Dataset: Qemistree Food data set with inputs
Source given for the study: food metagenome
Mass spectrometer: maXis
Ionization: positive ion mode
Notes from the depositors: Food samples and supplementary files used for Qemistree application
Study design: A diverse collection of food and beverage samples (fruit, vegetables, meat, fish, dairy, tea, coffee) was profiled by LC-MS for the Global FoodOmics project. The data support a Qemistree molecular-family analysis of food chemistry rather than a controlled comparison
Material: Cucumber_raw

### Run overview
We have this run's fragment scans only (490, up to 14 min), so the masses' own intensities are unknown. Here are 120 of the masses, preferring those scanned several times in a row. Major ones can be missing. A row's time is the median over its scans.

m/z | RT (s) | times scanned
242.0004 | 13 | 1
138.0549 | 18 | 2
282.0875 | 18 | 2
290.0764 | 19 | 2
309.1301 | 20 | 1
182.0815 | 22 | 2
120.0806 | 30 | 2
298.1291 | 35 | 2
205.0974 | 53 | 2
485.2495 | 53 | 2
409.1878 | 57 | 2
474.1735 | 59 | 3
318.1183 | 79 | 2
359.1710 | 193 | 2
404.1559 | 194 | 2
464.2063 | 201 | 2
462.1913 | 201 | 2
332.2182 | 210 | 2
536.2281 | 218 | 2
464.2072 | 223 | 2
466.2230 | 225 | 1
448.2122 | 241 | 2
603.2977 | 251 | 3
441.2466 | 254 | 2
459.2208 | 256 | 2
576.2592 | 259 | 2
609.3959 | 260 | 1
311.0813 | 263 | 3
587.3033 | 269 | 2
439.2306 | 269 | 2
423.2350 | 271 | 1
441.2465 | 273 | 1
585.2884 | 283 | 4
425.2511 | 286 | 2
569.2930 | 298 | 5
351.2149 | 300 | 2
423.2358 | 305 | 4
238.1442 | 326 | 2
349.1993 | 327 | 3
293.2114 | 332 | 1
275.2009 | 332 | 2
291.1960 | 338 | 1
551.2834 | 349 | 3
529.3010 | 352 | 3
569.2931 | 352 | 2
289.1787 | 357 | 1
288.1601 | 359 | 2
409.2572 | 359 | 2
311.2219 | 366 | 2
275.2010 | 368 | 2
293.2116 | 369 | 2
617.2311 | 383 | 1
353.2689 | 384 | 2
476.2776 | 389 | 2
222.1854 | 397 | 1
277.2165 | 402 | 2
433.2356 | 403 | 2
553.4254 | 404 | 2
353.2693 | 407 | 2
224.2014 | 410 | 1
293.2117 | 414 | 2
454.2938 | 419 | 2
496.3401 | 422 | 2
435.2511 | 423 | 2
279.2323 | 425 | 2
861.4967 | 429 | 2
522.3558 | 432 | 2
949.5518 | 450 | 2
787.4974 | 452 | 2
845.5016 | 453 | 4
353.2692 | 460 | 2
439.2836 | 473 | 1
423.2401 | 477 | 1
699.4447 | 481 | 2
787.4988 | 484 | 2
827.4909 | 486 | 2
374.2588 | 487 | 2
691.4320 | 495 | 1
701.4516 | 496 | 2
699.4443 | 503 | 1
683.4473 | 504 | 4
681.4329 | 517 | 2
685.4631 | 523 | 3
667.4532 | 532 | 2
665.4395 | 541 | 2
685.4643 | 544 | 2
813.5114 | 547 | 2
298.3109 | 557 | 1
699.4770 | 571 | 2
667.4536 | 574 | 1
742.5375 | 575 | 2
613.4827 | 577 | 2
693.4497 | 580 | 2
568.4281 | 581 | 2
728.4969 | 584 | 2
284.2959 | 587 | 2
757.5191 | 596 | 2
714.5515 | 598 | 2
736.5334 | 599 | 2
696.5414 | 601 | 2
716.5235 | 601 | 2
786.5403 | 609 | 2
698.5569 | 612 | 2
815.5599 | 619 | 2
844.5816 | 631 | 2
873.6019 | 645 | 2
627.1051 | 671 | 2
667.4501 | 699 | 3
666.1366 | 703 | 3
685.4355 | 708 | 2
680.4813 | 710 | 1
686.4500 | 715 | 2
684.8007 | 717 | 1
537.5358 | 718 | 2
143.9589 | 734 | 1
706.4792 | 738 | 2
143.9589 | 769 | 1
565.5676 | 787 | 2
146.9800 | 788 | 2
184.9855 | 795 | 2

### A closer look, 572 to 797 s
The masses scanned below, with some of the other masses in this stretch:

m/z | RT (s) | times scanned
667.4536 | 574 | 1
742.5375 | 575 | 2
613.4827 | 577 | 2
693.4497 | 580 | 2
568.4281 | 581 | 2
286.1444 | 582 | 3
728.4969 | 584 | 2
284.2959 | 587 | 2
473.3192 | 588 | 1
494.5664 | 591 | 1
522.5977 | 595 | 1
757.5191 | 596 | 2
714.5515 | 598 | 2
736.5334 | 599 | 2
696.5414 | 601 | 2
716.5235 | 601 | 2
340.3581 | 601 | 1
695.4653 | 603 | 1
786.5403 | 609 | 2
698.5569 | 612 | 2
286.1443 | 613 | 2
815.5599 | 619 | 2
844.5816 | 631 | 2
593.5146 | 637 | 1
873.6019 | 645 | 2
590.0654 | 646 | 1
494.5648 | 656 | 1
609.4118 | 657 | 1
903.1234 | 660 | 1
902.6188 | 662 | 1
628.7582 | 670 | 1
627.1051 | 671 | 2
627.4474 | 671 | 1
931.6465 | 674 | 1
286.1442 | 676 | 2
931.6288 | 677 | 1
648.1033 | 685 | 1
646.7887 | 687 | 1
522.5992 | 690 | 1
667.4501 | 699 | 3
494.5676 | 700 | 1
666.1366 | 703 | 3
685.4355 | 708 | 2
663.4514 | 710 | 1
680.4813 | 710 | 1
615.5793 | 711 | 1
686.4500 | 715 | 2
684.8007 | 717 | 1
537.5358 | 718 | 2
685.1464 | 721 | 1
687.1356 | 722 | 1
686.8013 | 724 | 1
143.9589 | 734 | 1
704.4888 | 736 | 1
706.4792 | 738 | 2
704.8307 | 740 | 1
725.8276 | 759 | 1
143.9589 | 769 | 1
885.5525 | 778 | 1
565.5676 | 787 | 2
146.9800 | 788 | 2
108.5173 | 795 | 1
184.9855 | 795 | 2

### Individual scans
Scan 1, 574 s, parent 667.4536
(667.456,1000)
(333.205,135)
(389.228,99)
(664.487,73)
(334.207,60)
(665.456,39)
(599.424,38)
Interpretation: Tentative composition C39H64NaO7+.
Annotated peaks:
389.228 C21H34NaO5+
667.456 C39H64NaO7+ (precursor)
Chance of each structure for C39H64O7 [M+Na]+:
DG(9D3/9D3/0:0), CCCc1oc(CCCCCCCCC(=O)OCC(CO)OC(=O)CCCCCCCCc2oc(CCC)c(C)c2C)c(C)c1C (0.09)
none of these (0.91)

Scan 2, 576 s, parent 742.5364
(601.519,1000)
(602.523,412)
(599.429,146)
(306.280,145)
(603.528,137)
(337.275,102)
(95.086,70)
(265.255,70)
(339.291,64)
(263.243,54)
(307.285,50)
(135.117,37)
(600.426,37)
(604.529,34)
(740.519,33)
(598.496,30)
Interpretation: Lipid: PE 36:3 (C41H76NO8P, [M+H]+).
Annotated peaks:
95.086 C7H11+
306.280 C20H36NO+
337.275 C21H37O3+
339.291 C21H39O3+
599.429 C33H62NO6P+•
601.519 C39H69O4+

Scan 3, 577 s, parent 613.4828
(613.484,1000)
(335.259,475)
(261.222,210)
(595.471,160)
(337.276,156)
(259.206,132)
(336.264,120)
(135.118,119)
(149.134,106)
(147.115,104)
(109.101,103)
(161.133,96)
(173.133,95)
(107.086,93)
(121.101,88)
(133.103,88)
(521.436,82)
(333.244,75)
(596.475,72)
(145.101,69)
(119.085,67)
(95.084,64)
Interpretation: Likely formula C39H64O5 ([M+H]+, ion C39H65O5+). Class: Glycerolipids.
Annotated peaks:
107.086 C8H11+
109.101 C8H13+
119.085 C9H11+
121.101 C9H13+
135.118 C10H15+
145.101 C11H13+
161.133 C12H17+
173.133 C13H17+
259.206 C18H27O+
261.222 C18H29O+
333.244 C21H33O3+
335.259 C21H35O3+
521.436 C36H57O2+
595.471 C39H63O4+
613.484 C39H65O5+ (precursor)

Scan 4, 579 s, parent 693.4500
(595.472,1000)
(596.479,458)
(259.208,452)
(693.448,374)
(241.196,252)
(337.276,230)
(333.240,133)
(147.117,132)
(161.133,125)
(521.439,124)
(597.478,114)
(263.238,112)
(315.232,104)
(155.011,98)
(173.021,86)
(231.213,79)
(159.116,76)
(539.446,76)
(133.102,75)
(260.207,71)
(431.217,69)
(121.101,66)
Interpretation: Precursor loses H3PO4 to 595.472. Small ions: 161.133 C12H17+, 159.116 C12H15+, 147.117 C11H15+, 121.101 C9H13+.

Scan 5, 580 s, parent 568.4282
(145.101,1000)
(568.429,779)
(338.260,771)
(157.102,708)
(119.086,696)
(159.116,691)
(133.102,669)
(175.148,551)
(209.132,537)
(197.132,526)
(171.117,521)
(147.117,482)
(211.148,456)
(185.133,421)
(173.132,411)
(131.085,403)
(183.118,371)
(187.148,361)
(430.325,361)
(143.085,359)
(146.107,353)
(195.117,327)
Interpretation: Small ions: 173.132 C13H17+, 171.117 C13H15+, 159.116 C12H15+, 157.102 C12H13+, 147.117 C11H15+, 145.101 C11H13+, 143.085 C11H11+, 133.102 C10H13+, 131.085 C10H11+, 119.086 C9H11+. Tentative formulas, best first: C36H59NO2P+ 0.11.

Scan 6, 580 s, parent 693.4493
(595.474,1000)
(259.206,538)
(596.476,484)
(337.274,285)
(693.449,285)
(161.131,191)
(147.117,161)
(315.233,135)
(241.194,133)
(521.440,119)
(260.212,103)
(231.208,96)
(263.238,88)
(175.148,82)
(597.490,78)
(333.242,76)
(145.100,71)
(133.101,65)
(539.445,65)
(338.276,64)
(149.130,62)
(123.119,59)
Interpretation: Precursor loses H3PO4 to 595.474. Small ions: 147.117 C11H15+, 133.101 C10H13+.

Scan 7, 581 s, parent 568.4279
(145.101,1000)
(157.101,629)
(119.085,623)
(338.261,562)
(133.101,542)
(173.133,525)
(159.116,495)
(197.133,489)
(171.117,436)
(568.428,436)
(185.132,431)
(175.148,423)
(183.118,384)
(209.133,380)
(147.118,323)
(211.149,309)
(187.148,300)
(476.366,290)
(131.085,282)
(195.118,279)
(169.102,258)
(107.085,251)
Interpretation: Small ions: 171.117 C13H15+, 169.102 C13H13+, 159.116 C12H15+, 157.101 C12H13+, 147.118 C11H15+, 145.101 C11H13+, 133.101 C10H13+, 131.085 C10H11+, 119.085 C9H11+.

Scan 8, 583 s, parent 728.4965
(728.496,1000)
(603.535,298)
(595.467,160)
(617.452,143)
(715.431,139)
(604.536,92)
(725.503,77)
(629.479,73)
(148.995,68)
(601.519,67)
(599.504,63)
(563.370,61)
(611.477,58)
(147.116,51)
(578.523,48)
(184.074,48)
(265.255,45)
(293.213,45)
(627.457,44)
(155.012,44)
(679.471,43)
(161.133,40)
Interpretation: Small ions: 161.133 C12H17+, 147.116 C11H15+.

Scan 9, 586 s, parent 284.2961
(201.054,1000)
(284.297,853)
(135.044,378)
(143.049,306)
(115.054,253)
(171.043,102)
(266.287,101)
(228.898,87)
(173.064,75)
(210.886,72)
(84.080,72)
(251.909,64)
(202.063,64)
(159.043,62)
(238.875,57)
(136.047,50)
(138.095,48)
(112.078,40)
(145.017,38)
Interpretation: Small ions: 84.080 C5H10N+.

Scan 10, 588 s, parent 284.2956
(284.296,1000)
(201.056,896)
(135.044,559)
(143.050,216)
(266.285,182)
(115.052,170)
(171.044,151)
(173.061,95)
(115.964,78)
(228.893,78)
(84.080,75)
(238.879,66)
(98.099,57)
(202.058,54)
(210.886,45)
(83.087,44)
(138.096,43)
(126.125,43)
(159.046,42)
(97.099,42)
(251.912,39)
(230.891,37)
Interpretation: Tentative composition C18H38NO+. A better scan would help confirm this. Some main peaks are unassigned, so the spectrum may be mixed.

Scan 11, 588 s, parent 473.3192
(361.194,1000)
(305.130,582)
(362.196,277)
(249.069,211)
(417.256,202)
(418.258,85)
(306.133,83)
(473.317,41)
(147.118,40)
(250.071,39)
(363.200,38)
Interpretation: Likely formula C29H45O3P ([M+H]+, ion C29H46O3P+).
Annotated peaks:
147.118 C11H15+
305.130 C17H22O3P+
361.194 C21H30O3P+
417.256 C25H38O3P+
473.317 C29H46O3P+ (precursor)
Chance of each structure for C29H45O3P [M+H]+:
CC(C)(C)c1ccc(OP(C)(=O)Oc2ccc(C(C)(C)C)cc2C(C)(C)C)c(C(C)(C)C)c1 (0.25)
bis(2,4-ditert-butylphenyl) methyl phosphite, COP(Oc1ccc(C(C)(C)C)cc1C(C)(C)C)Oc1ccc(C(C)(C)C)cc1C(C)(C)C (0.14)
Cc1cc(C(C)(C)C)c(OP(O)Oc2ccc(C(C)(C)C)cc2C(C)(C)C)c(C(C)(C)C)c1 (0.11)
none of these (0.50)

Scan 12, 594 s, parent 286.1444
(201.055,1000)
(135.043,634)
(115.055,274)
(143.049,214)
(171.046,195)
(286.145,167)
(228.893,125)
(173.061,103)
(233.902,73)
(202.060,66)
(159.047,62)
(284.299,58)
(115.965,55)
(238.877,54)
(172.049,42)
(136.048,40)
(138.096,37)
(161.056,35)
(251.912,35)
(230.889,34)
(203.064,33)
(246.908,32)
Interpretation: Tentative formulas, best first: C17H20NO3+ 0.84. Top candidate: [M+H]+ of C17H19NO3. Assuming C17H20NO3+: fragment formulas: 201.055 C12H9O3+, 173.061 C11H9O2+, 143.049 C10H7O+, 135.043 C8H7O2+, 115.055 C9H7+. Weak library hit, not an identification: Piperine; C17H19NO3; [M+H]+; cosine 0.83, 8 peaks.

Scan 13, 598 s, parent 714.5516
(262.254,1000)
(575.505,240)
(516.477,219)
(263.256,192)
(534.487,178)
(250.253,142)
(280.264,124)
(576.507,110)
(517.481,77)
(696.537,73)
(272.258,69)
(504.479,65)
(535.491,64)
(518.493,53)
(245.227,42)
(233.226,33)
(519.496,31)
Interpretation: Tentatively the lipid HexCer 34:2;O3 (C40H75NO9, [M+H]+).
Annotated peaks:
245.227 C18H29+
250.253 C17H32N+
262.254 C18H32N+
272.258 C16H34NO2+
280.264 C18H34NO+
504.479 C33H62NO2+
516.477 C34H62NO2+
518.493 C34H64NO2+
534.487 C34H64NO3+
575.505 C37H67O4+

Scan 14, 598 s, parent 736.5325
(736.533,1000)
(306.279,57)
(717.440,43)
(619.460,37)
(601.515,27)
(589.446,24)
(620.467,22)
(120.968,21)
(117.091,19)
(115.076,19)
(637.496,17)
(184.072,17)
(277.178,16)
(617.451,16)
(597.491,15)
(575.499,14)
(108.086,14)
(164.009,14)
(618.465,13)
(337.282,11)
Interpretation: Elutes with scan 13, and together they fit one molecule, C40H75NO9, as [M+H]+ there and [M+Na]+ here. Tentatively the lipid HexCer 34:2;O3 (C40H75NO9, [M+Na]+). Another ion of the same compound would help confirm this.
Annotated peaks:
115.076 C6H11O2+
117.091 C6H13O2+
164.009 C6H5NaO4+•
306.279 C20H36NO+
575.499 C35H68NaO4+
601.515 C37H70NaO4+
736.533 C40H75NNaO9+ (precursor)

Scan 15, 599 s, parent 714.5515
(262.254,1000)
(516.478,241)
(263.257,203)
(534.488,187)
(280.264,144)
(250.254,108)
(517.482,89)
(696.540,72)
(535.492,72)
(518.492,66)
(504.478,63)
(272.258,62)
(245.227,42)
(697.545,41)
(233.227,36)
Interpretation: Tentatively the lipid HexCer 34:2;O3 (C40H75NO9, [M+H]+).
Annotated peaks:
245.227 C18H29+
250.254 C17H32N+
262.254 C18H32N+
272.258 C16H34NO2+
280.264 C18H34NO+
504.478 C33H62NO2+
516.478 C34H62NO2+
518.492 C34H64NO2+
534.488 C34H64NO3+
696.540 C40H74NO8+

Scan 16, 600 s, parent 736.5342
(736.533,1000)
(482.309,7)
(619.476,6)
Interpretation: Appears at about the same time as scan 13, and the two masses fit one molecule, C40H75NO9, as [M+H]+ there and [M+Na]+ here. Tentatively the lipid HexCer 34:2;O3 (C40H75NO9, [M+Na]+). Another ion of the same compound would help confirm this.
Annotated peaks:
619.476 C34H67O9+
736.533 C40H75NNaO9+ (precursor)

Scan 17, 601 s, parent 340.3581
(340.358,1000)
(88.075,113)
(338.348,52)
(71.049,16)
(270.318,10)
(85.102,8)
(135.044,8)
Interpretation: Likely formula C22H45NO ([M+H]+, ion C22H46NO+).
Annotated peaks:
71.049 C4H7O+
85.102 C6H13+
88.075 C4H10NO+
340.358 C22H46NO+ (precursor)
Chance of each structure for C22H45NO [M+H]+:
N-octadecylbutanamide, CCCCCCCCCCCCCCCCCCNC(=O)CCC (0.18)
Docosanamide, CCCCCCCCCCCCCCCCCCCCCC(N)=O (0.03)
4-octadecylmorpholine, CCCCCCCCCCCCCCCCCCN1CCOCC1 (0.03)
none of these (0.76)

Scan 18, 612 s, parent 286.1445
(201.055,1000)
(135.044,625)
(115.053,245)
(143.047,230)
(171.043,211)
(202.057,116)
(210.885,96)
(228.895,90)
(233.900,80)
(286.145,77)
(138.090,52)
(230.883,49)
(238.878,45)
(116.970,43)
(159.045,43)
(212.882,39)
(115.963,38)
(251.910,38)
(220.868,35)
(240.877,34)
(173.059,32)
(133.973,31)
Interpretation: The ion is C17H20NO3+. Class: Benzodioxoles. A better scan would help confirm this.
Annotated peaks:
115.053 C9H7+
135.044 C8H7O2+
171.043 C11H7O2+
201.055 C12H9O3+
286.145 C17H20NO3+ (precursor)

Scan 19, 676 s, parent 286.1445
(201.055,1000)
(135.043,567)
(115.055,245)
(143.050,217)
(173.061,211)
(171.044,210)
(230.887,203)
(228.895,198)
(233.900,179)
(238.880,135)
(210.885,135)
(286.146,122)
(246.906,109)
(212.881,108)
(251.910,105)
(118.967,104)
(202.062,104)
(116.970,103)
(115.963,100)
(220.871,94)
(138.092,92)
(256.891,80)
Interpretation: The ion is C17H20NO3+. A better scan would help confirm this.
Annotated peaks:
115.055 C9H7+
135.043 C8H7O2+
138.092 C8H12NO+
143.050 C10H7O+
171.044 C11H7O2+
201.055 C12H9O3+
202.062 C12H10O3+•
286.146 C17H20NO3+ (precursor)

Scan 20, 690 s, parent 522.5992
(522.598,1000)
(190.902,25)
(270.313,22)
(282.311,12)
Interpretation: Tentative composition C36H76N+.

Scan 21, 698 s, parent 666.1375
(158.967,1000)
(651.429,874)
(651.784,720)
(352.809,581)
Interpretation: Reads as inorganic or metal-containing ion.

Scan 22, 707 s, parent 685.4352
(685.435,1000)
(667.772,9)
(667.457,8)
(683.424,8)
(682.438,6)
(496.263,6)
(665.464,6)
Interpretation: Tentative composition C42H63NaO4P+. Another ion of the same compound would help confirm this.

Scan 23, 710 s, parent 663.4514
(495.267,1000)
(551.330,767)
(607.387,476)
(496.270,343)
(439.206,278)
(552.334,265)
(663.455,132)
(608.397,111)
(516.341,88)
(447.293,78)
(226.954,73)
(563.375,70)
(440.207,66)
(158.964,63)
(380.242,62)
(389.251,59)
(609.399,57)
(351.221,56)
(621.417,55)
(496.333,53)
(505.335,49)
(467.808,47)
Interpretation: Likely Tris(2,4-di-tert-butylphenyl)phosphate, CC(C)(C)c1ccc(OP(=O)(Oc2ccc(C(C)(C)C)cc2C(C)(C)C)Oc2ccc(C(C)(C)C)cc2C(C)(C)C)c(C(C)(C)C)c1 (C42H63O4P, [M+H]+).
Annotated peaks:
495.267 C30H40O4P+
551.330 C34H48O4P+
608.397 C38H57O4P+•
663.455 C42H64O4P+ (precursor)
Chance of each structure for C42H63O4P [M+H]+:
Tris(2,4-di-tert-butylphenyl)phosphate, CC(C)(C)c1ccc(OP(=O)(Oc2ccc(C(C)(C)C)cc2C(C)(C)C)Oc2ccc(C(C)(C)C)cc2C(C)(C)C)c(C(C)(C)C)c1 (0.81)
none of these (0.19)

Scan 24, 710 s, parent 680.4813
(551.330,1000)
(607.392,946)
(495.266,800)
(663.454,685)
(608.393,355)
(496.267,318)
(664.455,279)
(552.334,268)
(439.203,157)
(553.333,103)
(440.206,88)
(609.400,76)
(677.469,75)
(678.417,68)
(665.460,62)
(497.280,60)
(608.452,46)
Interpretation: Likely Tris(2,4-di-tert-butylphenyl)phosphate, CC(C)(C)c1ccc(OP(=O)(Oc2ccc(C(C)(C)C)cc2C(C)(C)C)Oc2ccc(C(C)(C)C)cc2C(C)(C)C)c(C(C)(C)C)c1 (C42H63O4P, [M+NH4]+).
Annotated peaks:
439.203 C26H32O4P+
495.266 C30H40O4P+
497.280 C30H42O4P+
551.330 C34H48O4P+
607.392 C38H56O4P+
663.454 C42H64O4P+
Chance of each structure for C42H63O4P [M+NH4]+:
Tris(2,4-di-tert-butylphenyl)phosphate, CC(C)(C)c1ccc(OP(=O)(Oc2ccc(C(C)(C)C)cc2C(C)(C)C)Oc2ccc(C(C)(C)C)cc2C(C)(C)C)c(C(C)(C)C)c1 (0.80)
none of these (0.20)

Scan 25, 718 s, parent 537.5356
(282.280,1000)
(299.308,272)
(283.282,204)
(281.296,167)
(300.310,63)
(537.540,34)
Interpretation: Tentative composition C34H69N2O2+. The call may need more than this one scan.
Annotated peaks:
281.296 C18H37N2+
282.280 C18H36NO+
537.540 C34H69N2O2+ (precursor)
Chance of each structure for C34H68N2O2 [M+H]+:
N-[2-(hexadecanoylamino)ethyl]hexadecanamide, CCCCCCCCCCCCCCCC(=O)NCCNC(=O)CCCCCCCCCCCCCCC (0.48)
none of these (0.52)

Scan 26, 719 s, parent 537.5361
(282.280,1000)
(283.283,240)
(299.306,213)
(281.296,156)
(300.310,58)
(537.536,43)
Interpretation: Tentatively N-[2-(hexadecanoylamino)ethyl]hexadecanamide, CCCCCCCCCCCCCCCC(=O)NCCNC(=O)CCCCCCCCCCCCCCC or a related isomer (C34H68N2O2, [M+H]+).
Annotated peaks:
281.296 C18H37N2+
282.280 C18H36NO+
299.306 C18H39N2O+
537.536 C34H69N2O2+ (precursor)

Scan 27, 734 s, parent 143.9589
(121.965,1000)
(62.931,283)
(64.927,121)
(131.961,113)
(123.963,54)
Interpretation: Reads as inorganic or metal-containing ion.

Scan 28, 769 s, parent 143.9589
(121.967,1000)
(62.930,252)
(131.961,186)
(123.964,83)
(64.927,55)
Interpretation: Reads as inorganic or metal-containing ion.

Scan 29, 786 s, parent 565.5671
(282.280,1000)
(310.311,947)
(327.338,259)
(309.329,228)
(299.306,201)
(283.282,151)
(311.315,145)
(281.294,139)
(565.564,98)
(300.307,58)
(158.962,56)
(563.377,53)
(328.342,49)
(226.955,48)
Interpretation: Likely N-[2-(hexadecanoylamino)ethyl]octadecanamide, CCCCCCCCCCCCCCCCCC(=O)NCCNC(=O)CCCCCCCCCCCCCCC or a close isomer (C36H72N2O2, [M+H]+). Class: Fatty Acyls.
Annotated peaks:
281.294 C18H37N2+
282.280 C18H36NO+
299.306 C18H39N2O+
310.311 C20H40NO+
327.338 C20H43N2O+
565.564 C36H73N2O2+ (precursor)

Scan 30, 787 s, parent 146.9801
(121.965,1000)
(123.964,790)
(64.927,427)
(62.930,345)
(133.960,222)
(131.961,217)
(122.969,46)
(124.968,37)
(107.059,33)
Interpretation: Reads as inorganic or metal-containing ion.

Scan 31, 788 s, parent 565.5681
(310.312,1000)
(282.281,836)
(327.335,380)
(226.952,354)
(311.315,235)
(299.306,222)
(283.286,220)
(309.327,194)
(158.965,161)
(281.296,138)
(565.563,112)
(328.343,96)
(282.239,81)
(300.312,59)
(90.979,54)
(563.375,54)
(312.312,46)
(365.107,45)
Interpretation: Likely N-[2-(hexadecanoylamino)ethyl]octadecanamide, CCCCCCCCCCCCCCCCCC(=O)NCCNC(=O)CCCCCCCCCCCCCCC or a close isomer (C36H72N2O2, [M+H]+).
Annotated peaks:
281.296 C18H37N2+
299.306 C18H39N2O+
309.327 C20H41N2+
310.312 C20H40NO+
327.335 C20H43N2O+
565.563 C36H73N2O2+ (precursor)

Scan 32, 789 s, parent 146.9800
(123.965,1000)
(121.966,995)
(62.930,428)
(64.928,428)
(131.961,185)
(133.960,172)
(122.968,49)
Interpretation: Reads as inorganic or metal-containing ion.

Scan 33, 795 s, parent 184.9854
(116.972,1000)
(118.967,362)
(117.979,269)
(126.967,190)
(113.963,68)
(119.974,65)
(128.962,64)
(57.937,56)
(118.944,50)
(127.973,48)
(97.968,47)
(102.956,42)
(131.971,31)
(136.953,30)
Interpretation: Reads as inorganic or metal-containing ion.

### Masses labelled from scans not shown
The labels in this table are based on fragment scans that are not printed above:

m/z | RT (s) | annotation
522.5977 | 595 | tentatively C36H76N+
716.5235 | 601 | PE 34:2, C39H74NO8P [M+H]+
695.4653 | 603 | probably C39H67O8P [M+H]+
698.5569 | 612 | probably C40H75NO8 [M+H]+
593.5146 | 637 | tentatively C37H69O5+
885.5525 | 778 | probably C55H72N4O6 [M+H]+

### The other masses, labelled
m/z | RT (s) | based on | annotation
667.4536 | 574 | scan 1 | tentatively C39H64NaO7+
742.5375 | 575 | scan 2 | PE 36:3, C41H76NO8P [M+H]+
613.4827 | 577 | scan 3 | probably C39H64O5 [M+H]+
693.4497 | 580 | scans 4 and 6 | unknown
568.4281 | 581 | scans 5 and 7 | unknown
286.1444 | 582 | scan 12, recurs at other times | unknown (perhaps background, or a peak's tail)
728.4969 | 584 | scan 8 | unknown
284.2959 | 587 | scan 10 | tentatively C18H38NO+ (the spectrum may be mixed)
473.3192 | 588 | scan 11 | probably C29H45O3P [M+H]+
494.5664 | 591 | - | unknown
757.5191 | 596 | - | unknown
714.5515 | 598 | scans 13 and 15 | tentatively HexCer 34:2;O3, C40H75NO9 [M+H]+
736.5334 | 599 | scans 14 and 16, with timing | probably [M+Na]+ of the molecule that gives 714.5515 (tentatively HexCer 34:2;O3)
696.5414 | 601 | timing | probably [M+H-H2O]+ of the molecule that gives 714.5515 (tentatively HexCer 34:2;O3)
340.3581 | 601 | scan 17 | probably C22H45NO [M+H]+
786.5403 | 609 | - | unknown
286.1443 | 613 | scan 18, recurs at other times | probably C17H20NO3+ (perhaps background, or a peak's tail)
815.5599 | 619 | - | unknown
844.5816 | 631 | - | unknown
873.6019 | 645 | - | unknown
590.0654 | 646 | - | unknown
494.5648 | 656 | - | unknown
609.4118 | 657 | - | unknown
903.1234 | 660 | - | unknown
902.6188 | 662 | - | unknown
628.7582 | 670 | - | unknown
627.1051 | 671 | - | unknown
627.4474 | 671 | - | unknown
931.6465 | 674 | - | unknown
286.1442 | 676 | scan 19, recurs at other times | probably C17H20NO3+ (perhaps background, or a peak's tail)
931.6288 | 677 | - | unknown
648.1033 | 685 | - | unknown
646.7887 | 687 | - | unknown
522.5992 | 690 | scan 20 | tentatively C36H76N+
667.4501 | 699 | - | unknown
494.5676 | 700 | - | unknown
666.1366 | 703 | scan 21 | probably an inorganic or metal-containing ion
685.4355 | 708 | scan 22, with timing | probably [M+Na]+ of the molecule that gives 663.4514 (likely Tris(2,4-di-tert-butylphenyl)phosphate), usually a lab contaminant
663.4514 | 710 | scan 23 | likely Tris(2,4-di-tert-butylphenyl)phosphate, C42H63O4P [M+H]+, usually a lab contaminant
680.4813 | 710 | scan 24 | likely Tris(2,4-di-tert-butylphenyl)phosphate, C42H63O4P [M+NH4]+, usually a lab contaminant
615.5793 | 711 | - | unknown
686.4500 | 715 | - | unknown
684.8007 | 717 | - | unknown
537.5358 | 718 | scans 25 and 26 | tentatively N-[2-(hexadecanoylamino)ethyl]hexadecanamide or an isomer, C34H68N2O2 [M+H]+, usually a lab contaminant
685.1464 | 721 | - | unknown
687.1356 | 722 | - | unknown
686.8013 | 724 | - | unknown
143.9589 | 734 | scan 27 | probably an inorganic or metal-containing ion
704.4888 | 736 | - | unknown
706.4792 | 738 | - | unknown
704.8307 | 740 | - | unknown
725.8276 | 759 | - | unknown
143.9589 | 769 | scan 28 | probably an inorganic or metal-containing ion
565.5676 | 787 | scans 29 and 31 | likely N-[2-(hexadecanoylamino)ethyl]octadecanamide or an isomer, C36H72N2O2 [M+H]+, usually a lab contaminant
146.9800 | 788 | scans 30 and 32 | probably an inorganic or metal-containing ion
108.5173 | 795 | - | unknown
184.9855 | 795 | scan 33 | probably an inorganic or metal-containing ion

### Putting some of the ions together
- At 598 s, 3 masses probably come from one molecule, tentatively HexCer 34:2;O3 (C40H75NO9): 714.5515 [M+H]+, 736.5334 [M+Na]+ and 696.5414 [M+H-H2O]+.
- At 710 s, 2 masses probably come from one molecule, likely Tris(2,4-di-tert-butylphenyl)phosphate (C42H63O4P), usually a lab contaminant: 663.4514 [M+H]+ and 685.4355 [M+Na]+.